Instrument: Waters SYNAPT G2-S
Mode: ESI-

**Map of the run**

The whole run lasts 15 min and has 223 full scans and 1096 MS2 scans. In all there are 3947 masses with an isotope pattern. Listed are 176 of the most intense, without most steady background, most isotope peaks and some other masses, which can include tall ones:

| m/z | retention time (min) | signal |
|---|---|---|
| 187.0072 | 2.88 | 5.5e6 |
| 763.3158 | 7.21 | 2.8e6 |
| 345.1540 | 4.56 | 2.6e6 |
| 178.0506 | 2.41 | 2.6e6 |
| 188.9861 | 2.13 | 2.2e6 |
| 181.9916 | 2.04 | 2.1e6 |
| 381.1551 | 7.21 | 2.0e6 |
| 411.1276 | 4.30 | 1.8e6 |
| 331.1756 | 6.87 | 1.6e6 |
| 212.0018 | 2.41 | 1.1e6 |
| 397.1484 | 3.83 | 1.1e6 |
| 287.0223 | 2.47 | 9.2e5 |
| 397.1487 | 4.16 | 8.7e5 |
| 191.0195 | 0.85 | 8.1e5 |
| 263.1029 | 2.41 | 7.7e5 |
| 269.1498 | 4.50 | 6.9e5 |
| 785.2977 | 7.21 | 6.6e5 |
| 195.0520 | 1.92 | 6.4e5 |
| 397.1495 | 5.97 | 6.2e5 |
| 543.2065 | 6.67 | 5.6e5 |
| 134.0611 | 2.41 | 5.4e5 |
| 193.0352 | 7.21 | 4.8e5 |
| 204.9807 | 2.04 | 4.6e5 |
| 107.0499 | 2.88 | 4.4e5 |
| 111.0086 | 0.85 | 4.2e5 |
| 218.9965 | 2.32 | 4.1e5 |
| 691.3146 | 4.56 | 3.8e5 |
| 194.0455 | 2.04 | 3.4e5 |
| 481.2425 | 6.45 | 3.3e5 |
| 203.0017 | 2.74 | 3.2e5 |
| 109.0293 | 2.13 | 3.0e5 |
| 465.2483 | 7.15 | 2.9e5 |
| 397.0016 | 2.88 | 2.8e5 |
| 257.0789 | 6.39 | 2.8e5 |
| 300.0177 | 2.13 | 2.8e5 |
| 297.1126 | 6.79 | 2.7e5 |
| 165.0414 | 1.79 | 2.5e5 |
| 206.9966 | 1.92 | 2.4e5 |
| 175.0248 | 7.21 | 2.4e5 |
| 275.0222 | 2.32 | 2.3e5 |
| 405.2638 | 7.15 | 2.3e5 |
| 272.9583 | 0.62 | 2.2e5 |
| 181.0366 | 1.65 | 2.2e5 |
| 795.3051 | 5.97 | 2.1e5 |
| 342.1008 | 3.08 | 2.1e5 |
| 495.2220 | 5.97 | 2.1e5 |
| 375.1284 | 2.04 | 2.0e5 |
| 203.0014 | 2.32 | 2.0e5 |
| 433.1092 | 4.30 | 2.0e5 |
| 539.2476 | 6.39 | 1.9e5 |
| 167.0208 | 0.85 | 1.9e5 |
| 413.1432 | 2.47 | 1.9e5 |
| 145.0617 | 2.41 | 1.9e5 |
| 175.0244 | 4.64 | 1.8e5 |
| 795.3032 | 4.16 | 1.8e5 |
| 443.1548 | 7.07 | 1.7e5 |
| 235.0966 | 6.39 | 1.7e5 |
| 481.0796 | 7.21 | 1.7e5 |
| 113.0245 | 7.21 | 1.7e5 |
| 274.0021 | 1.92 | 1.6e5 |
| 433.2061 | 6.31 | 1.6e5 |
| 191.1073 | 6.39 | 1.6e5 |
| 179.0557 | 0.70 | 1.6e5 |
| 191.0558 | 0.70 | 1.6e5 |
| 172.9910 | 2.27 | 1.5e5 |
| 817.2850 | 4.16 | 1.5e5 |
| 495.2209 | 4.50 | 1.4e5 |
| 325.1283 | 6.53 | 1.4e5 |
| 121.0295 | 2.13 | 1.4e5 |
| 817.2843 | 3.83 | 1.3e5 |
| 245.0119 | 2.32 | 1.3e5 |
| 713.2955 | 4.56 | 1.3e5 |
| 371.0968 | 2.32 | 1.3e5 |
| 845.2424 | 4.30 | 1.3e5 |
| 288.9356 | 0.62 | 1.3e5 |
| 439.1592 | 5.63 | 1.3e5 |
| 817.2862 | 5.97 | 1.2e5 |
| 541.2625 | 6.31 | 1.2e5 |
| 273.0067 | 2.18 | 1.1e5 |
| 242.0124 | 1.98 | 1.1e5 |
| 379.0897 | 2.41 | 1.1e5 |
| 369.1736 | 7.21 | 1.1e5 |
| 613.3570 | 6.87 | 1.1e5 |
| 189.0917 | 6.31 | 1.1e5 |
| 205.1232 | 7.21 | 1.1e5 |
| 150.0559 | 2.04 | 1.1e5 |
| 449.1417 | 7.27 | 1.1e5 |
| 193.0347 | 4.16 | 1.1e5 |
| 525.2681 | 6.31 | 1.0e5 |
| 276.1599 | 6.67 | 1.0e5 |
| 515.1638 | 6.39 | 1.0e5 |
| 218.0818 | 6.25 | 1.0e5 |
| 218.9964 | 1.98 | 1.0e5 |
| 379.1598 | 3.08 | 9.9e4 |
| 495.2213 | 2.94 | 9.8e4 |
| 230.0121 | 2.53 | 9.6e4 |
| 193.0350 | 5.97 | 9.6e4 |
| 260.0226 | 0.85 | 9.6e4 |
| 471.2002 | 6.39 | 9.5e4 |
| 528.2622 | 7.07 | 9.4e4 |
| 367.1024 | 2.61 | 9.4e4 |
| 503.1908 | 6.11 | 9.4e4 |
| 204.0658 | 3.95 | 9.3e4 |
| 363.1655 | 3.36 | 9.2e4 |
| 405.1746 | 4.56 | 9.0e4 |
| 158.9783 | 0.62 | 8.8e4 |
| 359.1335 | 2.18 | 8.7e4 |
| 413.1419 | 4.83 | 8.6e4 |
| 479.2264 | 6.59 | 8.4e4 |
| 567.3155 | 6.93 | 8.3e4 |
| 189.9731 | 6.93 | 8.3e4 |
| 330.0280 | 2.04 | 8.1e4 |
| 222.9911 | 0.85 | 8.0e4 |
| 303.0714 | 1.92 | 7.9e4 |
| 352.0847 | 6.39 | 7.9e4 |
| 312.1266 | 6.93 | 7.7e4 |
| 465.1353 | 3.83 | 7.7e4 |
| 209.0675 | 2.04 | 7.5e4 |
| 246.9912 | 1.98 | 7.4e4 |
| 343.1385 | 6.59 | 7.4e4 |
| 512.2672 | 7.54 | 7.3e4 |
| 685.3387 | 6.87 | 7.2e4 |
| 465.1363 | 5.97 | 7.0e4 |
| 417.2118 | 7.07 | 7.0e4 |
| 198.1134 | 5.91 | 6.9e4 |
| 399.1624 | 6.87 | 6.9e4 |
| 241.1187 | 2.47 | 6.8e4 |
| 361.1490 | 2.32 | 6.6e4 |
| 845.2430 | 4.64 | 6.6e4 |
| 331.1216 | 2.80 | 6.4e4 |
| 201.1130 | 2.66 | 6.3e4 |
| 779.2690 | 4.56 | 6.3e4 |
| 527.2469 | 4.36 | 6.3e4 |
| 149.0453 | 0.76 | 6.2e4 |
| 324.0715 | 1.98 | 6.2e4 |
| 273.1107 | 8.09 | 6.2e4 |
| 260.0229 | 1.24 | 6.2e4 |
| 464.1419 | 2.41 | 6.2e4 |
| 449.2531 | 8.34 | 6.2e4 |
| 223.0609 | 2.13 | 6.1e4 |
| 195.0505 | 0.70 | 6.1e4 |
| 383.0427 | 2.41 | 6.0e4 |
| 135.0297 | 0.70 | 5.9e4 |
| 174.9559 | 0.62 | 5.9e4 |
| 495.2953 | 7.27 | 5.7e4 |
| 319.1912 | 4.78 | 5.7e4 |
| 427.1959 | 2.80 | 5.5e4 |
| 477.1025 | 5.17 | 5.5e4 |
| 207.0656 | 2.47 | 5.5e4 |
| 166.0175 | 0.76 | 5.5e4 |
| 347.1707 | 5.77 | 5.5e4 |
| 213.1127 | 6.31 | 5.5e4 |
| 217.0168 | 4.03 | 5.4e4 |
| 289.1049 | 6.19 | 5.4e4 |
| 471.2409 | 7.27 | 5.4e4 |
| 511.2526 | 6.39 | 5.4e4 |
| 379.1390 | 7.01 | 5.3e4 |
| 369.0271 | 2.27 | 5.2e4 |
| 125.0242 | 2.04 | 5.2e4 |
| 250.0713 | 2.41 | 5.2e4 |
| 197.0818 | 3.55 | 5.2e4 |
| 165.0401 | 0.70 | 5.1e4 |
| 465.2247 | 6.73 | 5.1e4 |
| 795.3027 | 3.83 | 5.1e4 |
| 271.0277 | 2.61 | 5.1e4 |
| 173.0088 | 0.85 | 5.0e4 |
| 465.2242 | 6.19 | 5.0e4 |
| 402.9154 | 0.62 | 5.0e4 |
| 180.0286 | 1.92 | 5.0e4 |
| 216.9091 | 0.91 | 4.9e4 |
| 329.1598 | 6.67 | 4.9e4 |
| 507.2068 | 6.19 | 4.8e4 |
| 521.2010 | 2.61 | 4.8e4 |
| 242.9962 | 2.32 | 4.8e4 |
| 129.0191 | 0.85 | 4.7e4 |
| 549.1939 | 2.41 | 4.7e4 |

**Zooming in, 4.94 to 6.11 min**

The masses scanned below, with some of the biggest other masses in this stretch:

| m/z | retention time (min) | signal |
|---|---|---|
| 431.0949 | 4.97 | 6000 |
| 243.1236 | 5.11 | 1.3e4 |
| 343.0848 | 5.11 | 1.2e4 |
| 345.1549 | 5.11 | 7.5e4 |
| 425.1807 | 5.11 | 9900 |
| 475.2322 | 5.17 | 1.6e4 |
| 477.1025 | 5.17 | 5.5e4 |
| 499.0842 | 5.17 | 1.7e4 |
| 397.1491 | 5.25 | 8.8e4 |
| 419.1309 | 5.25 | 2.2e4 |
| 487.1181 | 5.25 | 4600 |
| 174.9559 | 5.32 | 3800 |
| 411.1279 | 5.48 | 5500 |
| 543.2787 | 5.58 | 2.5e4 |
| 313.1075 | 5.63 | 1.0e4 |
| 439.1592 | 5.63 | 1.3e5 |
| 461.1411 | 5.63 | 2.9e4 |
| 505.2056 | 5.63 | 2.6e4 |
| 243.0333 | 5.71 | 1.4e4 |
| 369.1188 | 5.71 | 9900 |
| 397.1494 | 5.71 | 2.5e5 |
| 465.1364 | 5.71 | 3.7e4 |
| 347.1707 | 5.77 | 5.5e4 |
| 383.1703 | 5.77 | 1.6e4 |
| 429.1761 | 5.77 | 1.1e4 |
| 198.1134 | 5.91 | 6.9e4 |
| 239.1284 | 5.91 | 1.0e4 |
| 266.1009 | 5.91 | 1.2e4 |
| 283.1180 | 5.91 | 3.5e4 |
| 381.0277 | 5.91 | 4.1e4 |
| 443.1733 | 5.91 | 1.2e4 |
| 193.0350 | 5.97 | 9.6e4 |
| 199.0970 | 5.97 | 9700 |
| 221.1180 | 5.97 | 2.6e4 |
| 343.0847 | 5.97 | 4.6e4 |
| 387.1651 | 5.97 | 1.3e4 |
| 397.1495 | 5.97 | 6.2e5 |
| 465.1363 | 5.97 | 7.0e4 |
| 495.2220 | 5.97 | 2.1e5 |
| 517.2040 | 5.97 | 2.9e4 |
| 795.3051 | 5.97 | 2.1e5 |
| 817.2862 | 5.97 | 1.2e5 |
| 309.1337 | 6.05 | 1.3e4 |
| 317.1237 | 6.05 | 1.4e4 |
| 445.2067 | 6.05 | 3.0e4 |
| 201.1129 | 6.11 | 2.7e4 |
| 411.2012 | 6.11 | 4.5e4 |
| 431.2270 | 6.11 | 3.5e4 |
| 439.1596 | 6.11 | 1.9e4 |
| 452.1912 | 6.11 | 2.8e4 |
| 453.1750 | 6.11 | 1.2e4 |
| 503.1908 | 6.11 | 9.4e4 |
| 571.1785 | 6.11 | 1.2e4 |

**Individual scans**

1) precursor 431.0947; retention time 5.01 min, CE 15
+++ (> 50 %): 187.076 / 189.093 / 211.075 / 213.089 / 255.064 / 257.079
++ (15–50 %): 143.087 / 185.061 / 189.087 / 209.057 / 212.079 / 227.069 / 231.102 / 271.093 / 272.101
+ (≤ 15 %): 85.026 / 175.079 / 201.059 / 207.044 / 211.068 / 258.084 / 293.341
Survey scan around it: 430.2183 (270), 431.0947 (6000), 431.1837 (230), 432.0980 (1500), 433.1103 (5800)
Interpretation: Tentative composition C21H19O10-. This ion alone may not settle the call.

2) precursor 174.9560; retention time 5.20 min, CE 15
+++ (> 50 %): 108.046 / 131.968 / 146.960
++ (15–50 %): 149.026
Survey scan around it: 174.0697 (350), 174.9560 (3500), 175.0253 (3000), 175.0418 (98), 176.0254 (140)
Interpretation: Tentative composition CH5O6P2-. Much of the strong signal is not assigned to this ion. The spectrum may be mixed.

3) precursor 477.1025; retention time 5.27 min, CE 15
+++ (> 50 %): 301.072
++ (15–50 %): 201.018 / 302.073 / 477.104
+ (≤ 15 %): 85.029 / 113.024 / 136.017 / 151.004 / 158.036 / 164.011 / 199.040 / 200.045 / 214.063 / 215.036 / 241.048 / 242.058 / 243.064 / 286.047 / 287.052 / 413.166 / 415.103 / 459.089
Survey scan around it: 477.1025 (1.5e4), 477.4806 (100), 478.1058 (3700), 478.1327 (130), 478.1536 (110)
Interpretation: C22H21O12-; most likely C22H22O12 as [M-H]-. No structure assigned. (p = 0.90).
Peak formulas, by exact mass: 477.104 = C22H21O12- precursor | 415.103 = C21H19O9- | 301.072 = C16H13O6- | 215.036 = C12H7O4- | 199.040 = C12H7O3- | 113.024 = C5H5O3- | 85.029 = C4H5O2-
Chance of each structure for C22H22O12 [M-H]-: 0.10 Hesperetin 7-O-glucuronide, COc1ccc(C2CC(=O)c3c(O)cc(OC4OC(C(=O)O)C(O)C(O)C4O)cc3O2)cc1O | 0.90 none of these

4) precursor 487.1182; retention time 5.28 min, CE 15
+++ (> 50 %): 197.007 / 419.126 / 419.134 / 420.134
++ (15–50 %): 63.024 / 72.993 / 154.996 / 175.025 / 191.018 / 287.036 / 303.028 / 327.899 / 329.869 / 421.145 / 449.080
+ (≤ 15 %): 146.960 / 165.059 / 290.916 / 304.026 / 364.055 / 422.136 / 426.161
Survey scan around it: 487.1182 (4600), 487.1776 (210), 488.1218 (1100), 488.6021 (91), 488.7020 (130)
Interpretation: Ranked ion formulas (unconfirmed): C21H28O9PS-, score 0.36. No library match.

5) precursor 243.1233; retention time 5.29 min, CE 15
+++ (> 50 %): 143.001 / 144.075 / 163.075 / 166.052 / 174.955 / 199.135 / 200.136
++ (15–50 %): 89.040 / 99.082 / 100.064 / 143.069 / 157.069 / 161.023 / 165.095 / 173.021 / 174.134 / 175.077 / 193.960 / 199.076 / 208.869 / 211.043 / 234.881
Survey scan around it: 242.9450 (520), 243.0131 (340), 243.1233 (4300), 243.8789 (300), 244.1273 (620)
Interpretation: Tentative composition C12H19O5-. Much of the strong signal is not assigned to this ion.

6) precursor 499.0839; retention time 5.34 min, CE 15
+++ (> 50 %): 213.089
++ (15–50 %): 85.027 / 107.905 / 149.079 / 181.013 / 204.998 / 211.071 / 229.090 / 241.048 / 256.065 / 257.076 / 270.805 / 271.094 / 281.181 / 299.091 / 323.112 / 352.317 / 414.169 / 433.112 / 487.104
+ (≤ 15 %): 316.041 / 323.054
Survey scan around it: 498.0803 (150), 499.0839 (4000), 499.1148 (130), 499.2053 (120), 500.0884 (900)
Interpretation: Elutes with scan 3, and together they fit one molecule, C22H22O12, as [M-H]- there and [M+Na-2H]- here. The ion is then C22H20NaO12-.

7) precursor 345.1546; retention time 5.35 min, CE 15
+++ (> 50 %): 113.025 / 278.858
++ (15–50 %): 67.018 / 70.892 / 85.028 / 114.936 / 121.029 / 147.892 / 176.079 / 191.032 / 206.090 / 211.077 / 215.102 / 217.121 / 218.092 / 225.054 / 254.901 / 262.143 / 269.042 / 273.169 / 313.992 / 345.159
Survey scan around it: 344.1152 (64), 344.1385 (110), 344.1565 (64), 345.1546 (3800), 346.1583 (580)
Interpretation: Tentative composition C16H25O8-. A better scan would help confirm this. Much of the strong signal is not assigned to this ion.

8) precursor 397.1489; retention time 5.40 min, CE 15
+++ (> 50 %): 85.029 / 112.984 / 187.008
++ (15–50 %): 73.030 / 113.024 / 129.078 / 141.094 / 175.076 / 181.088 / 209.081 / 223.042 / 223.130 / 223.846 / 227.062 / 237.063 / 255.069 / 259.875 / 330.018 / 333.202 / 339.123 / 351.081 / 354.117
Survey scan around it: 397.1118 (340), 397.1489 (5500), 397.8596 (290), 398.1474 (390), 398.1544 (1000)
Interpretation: Ion formula C19H25O9-; adduct and structure open. A better scan would help confirm this. Much of the strong signal is not assigned to this ion.

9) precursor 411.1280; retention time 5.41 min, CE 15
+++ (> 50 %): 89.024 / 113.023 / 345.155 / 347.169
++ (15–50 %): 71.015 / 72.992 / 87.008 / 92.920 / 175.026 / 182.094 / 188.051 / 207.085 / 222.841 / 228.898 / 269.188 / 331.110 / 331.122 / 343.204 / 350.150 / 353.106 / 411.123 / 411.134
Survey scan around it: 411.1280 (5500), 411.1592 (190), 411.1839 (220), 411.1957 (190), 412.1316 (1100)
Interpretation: Formula: undetermined. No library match.

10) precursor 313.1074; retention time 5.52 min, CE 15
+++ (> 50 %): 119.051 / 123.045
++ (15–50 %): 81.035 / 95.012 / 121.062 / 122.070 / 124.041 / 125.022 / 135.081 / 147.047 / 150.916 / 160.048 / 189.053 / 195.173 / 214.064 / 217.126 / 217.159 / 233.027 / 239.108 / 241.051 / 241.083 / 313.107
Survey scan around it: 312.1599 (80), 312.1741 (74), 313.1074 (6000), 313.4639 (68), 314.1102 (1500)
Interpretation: Tentative composition C18H17O5-.

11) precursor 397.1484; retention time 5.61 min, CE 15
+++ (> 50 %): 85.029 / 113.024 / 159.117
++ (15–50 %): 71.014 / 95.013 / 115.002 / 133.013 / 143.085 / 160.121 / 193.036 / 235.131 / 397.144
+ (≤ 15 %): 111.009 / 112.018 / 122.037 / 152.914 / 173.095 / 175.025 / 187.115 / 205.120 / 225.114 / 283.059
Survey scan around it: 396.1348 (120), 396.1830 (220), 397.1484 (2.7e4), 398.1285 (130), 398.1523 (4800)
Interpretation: C19H25O9-; most likely C19H26O9 as [M-H]-. No structure assigned. A better scan would help confirm this. (p = 0.92).
Peak formulas, by exact mass: 225.114 = C12H17O4- | 193.036 = C6H9O7- | 175.025 = C6H7O6- | 159.117 = C12H15- | 133.013 = C4H5O5- | 113.024 = C5H5O3- | 111.009 = C5H3O3- | 95.013 = C5H3O2- | 85.029 = C4H5O2- | 71.014 = C3H3O2-

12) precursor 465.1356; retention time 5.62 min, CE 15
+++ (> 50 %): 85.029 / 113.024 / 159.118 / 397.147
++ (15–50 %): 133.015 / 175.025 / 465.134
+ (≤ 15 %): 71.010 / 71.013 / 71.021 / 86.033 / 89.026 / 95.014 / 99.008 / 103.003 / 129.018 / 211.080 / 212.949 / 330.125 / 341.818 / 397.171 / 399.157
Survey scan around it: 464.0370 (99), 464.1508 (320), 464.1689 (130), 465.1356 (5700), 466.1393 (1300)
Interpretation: Formula: undetermined. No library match.

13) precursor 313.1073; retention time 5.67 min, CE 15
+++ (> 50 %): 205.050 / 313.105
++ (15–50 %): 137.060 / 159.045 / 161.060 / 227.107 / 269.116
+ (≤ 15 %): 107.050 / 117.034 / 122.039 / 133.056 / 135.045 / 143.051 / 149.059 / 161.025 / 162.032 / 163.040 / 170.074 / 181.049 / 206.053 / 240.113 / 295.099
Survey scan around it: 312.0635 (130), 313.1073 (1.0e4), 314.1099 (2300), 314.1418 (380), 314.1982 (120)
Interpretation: C18H17O5-; most likely C18H18O5 as [M-H]-. No structure assigned. (p = 0.98).
Peak formulas, by exact mass: 313.105 = C18H17O5- precursor | 295.099 = C18H15O4- | 227.107 = C15H15O2- | 205.050 = C11H9O4- | 181.049 = C9H9O4- | 163.040 = C9H7O3- | 161.060 = C10H9O2- | 161.025 = C9H5O3- | 159.045 = C10H7O2- | 143.051 = C10H7O- | 137.060 = C8H9O2- | 135.045 = C8H7O2- | 117.034 = C8H5O- | 107.050 = C7H7O-
Chance of each structure for C18H18O5 [M-H]-: 0.42 5-Hydroxyenterolactone, O=C1OCC(Cc2cccc(O)c2)C1Cc1cc(O)cc(O)c1 | 0.21 3-hydroxy-4,5-bis[(3-hydroxyphenyl)methyl]oxolan-2-one, O=C1OC(Cc2cccc(O)c2)C(Cc2cccc(O)c2)C1O | 0.37 none of these

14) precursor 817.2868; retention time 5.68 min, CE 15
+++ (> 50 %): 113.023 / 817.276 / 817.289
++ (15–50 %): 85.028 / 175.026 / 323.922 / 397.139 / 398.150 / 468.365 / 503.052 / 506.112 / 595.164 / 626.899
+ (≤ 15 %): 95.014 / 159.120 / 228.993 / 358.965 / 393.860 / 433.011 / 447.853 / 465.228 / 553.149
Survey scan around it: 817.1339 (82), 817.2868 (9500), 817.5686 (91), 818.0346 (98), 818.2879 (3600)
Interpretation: Formula: undetermined. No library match.

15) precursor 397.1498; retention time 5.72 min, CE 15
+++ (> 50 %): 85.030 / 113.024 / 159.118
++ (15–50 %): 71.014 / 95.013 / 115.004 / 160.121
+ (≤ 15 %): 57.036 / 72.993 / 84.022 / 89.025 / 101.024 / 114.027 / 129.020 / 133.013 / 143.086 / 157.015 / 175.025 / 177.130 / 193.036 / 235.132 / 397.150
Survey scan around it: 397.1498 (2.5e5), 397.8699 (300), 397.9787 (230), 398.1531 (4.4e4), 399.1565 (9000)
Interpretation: C19H25O9-; most likely C19H26O9 as [M-H]-. No structure assigned. (p = 0.98).
Peak formulas, by exact mass: 397.150 = C19H25O9- precursor | 235.132 = C14H19O3- | 193.036 = C6H9O7- | 175.025 = C6H7O6- | 159.118 = C12H15- | 157.015 = C6H5O5- | 143.086 = C11H11- | 133.013 = C4H5O5- | 129.020 = C5H5O4- | 115.004 = C4H3O4- | 113.024 = C5H5O3- | 101.024 = C4H5O3- | 95.013 = C5H3O2- | 89.025 = C3H5O3- | 85.030 = C4H5O2- | 72.993 = C2HO3- | 71.014 = C3H3O2- | 57.036 = C3H5O-

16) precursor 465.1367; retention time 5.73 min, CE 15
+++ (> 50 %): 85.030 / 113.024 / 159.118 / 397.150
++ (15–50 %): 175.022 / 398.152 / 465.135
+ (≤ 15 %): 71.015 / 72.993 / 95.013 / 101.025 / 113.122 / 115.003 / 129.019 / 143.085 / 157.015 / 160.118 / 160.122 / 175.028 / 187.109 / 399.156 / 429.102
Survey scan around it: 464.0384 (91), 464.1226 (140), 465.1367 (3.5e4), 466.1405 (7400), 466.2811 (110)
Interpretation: C20H26NaO11-; most likely C19H26O9 as [M-H+HCOONa]-. No structure assigned. This ion alone may not settle the call. (p = 0.78).
Peak formulas, by exact mass: 465.135 = C20H26NaO11- precursor | 187.109 = C11H16NaO- | 175.022 = C4H8NaO6- | 159.118 = C12H15- | 157.015 = C6H5O5- | 129.019 = C5H5O4- | 115.003 = C4H3O4- | 113.024 = C5H5O3- | 101.025 = C4H5O3- | 95.013 = C5H3O2- | 85.030 = C4H5O2- | 72.993 = C2HO3- | 71.015 = C3H3O2-

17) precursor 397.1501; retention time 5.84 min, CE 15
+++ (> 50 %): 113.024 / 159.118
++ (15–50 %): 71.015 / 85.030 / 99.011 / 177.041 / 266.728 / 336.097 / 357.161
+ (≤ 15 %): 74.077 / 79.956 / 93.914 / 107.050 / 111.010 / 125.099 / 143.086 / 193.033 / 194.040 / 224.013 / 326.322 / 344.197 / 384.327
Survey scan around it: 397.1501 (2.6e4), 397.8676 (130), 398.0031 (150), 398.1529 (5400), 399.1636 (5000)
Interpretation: Tentative composition C19H25O9-. (p = 0.62).
Peak formulas, by exact mass: 177.041 = C6H9O6- | 159.118 = C12H15- | 143.086 = C11H11- | 113.024 = C5H5O3- | 111.010 = C5H3O3- | 107.050 = C7H7O- | 85.030 = C4H5O2- | 71.015 = C3H3O2-
Chance of each structure for C19H26O9 [M-H]-: 0.14 COc1ccc(CCC(=O)C(C)(C)OC2OC(C(=O)O)C(O)C(O)C2O)cc1 | 0.05 COc1ccc(C(CC(=O)C(C)C)OC2OC(C(=O)O)C(O)C(O)C2O)cc1 | 0.03 COc1ccc(CC(OC2OC(C(=O)O)C(O)C(O)C2O)C(=O)C(C)C)cc1 | 0.78 none of these

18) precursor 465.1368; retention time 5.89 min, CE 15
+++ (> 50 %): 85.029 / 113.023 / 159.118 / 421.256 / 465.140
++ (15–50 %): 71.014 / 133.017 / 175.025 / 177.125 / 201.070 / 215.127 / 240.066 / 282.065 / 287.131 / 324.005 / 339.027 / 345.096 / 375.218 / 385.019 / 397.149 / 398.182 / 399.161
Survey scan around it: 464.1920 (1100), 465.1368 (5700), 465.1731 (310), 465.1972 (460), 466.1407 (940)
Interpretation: Elutes with scan 17, and the two masses fit one molecule, C19H26O9, as [M-H]- there and [M-H+HCOONa]- here. So this ion is probably C20H26NaO11-.
Peak formulas, by exact mass: 465.140 = C20H26NaO11- precursor | 287.131 = C17H19O4- | 177.125 = C10H18NaO- | 175.025 = C6H7O6- | 159.118 = C12H15- | 85.029 = C4H5O2- | 71.014 = C3H3O2-

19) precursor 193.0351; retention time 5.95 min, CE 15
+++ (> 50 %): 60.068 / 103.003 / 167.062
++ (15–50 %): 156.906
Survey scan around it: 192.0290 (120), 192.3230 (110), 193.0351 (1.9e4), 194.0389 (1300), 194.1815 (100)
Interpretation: Tentative composition C6H9O7-. Much of the strong signal is not assigned to this ion.

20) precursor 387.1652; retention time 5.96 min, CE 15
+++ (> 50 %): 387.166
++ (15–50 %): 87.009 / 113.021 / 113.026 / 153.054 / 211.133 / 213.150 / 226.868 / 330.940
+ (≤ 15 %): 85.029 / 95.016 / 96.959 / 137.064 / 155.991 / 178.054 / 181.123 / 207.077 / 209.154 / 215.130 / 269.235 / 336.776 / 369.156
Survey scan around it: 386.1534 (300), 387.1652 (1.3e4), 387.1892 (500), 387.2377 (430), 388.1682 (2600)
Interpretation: Tentative composition C18H27O9-.

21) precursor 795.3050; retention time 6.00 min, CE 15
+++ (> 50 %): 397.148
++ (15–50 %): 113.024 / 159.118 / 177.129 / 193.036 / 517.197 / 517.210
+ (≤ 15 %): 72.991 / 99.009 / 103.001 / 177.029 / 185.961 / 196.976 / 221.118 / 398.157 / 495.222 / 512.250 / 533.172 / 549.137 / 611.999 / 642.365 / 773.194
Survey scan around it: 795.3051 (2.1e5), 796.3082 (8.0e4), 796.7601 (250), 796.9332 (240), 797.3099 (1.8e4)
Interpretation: Comes out with scan 18, and together they fit one molecule, C19H26O9, as [M-H+HCOONa]- there and [2M-H]- here. The ion is then C38H51O18-.
Peak formulas, by exact mass: 533.172 = C19H33O17- | 517.197 = C23H33O13- | 495.222 = C25H35O10- | 221.118 = C13H17O3- | 193.036 = C6H9O7- | 177.129 = C12H17O- | 159.118 = C12H15- | 113.024 = C5H5O3- | 99.009 = C4H3O3-

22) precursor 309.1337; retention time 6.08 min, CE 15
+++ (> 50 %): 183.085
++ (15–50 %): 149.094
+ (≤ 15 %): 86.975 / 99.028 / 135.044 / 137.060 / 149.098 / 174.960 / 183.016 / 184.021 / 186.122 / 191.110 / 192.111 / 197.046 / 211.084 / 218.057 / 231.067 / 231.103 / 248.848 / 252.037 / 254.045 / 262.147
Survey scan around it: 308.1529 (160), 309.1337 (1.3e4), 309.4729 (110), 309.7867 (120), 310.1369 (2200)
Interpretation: Tentative composition C16H21O6-. Much of the strong signal is not assigned to this ion.

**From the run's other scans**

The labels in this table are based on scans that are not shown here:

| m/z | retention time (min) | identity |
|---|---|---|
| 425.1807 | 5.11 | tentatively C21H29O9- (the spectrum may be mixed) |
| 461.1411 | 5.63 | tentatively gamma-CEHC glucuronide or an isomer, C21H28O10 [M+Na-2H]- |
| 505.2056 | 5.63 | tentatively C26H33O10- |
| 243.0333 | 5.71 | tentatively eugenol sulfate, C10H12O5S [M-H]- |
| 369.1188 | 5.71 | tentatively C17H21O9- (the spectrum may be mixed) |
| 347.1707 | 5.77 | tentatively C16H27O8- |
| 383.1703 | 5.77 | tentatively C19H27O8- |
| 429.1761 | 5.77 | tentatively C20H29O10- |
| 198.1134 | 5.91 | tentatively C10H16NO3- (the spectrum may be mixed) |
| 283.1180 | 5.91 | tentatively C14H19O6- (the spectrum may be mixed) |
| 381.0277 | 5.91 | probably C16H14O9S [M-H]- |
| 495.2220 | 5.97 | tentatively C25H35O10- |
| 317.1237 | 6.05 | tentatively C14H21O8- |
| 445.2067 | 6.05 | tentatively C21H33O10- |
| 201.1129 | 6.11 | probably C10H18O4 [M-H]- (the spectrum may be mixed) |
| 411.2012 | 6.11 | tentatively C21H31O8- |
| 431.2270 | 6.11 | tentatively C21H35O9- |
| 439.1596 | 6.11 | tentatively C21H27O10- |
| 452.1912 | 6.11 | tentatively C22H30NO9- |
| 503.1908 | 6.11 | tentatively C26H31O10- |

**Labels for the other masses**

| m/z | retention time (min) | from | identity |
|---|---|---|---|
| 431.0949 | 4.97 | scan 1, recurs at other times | tentatively C21H19O10- (perhaps background, or a peak's tail) |
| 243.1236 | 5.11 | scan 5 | tentatively C12H19O5- (the spectrum may be mixed) |
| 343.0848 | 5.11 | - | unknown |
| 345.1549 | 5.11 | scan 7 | tentatively C16H25O8- (the spectrum may be mixed) |
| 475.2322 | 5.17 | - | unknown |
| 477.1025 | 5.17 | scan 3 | probably C22H22O12 [M-H]- |
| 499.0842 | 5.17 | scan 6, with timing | probably [M+Na-2H]- of the molecule that gives 477.1025 (C22H22O12) |
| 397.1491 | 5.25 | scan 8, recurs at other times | probably C19H25O9- (the spectrum may be mixed) (perhaps background, or a peak's tail) |
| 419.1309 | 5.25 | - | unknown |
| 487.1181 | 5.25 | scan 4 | unknown |
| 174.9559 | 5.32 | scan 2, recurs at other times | tentatively CH5O6P2- (the spectrum may be mixed) (perhaps background, or a peak's tail) |
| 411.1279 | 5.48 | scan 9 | unknown |
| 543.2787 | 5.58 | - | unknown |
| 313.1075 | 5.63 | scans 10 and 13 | probably C18H18O5 [M-H]- |
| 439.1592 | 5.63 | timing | probably [M-H]- of the molecule that gives 461.1411 (tentatively gamma-CEHC glucuronide or an isomer) |
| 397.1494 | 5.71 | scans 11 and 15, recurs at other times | probably C19H26O9 [M-H]- (perhaps background, or a peak's tail) |
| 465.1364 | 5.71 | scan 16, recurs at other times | probably C19H26O9 [M-H+HCOONa]- (perhaps background, or a peak's tail) |
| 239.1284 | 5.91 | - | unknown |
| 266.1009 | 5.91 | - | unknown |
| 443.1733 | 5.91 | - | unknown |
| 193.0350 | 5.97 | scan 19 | tentatively C6H9O7- (the spectrum may be mixed) |
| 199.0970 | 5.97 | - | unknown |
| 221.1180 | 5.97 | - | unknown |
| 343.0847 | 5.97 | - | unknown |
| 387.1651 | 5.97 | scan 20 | tentatively C18H27O9- |
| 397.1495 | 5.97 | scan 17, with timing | probably [M-H]- of the molecule that gives 465.1363 (C19H26O9) |
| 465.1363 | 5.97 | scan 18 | probably C19H26O9 [M-H+HCOONa]- |
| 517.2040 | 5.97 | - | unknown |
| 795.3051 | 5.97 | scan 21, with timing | probably [2M-H]- of the molecule that gives 465.1363 (C19H26O9) |
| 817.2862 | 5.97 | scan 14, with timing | probably [2M+Na-2H]- of the molecule that gives 465.1363 (C19H26O9) |
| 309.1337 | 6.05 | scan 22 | tentatively C16H21O6- (the spectrum may be mixed) |
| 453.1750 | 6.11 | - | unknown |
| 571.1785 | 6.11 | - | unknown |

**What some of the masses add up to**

- At 5.17 min, 2 masses probably come from one molecule, C22H22O12: 477.1025 [M-H]- and 499.0842 [M+Na-2H]-.
- At 5.63 min, 2 masses probably come from one molecule, tentatively gamma-CEHC glucuronide or an isomer (C21H28O10): 461.1411 [M+Na-2H]- and 439.1592 [M-H]-.
- At 5.97 min, 4 masses probably come from one molecule, C19H26O9: 465.1363 [M-H+HCOONa]-, 397.1495 [M-H]-, 795.3051 [2M-H]- and 817.2862 [2M+Na-2H]-.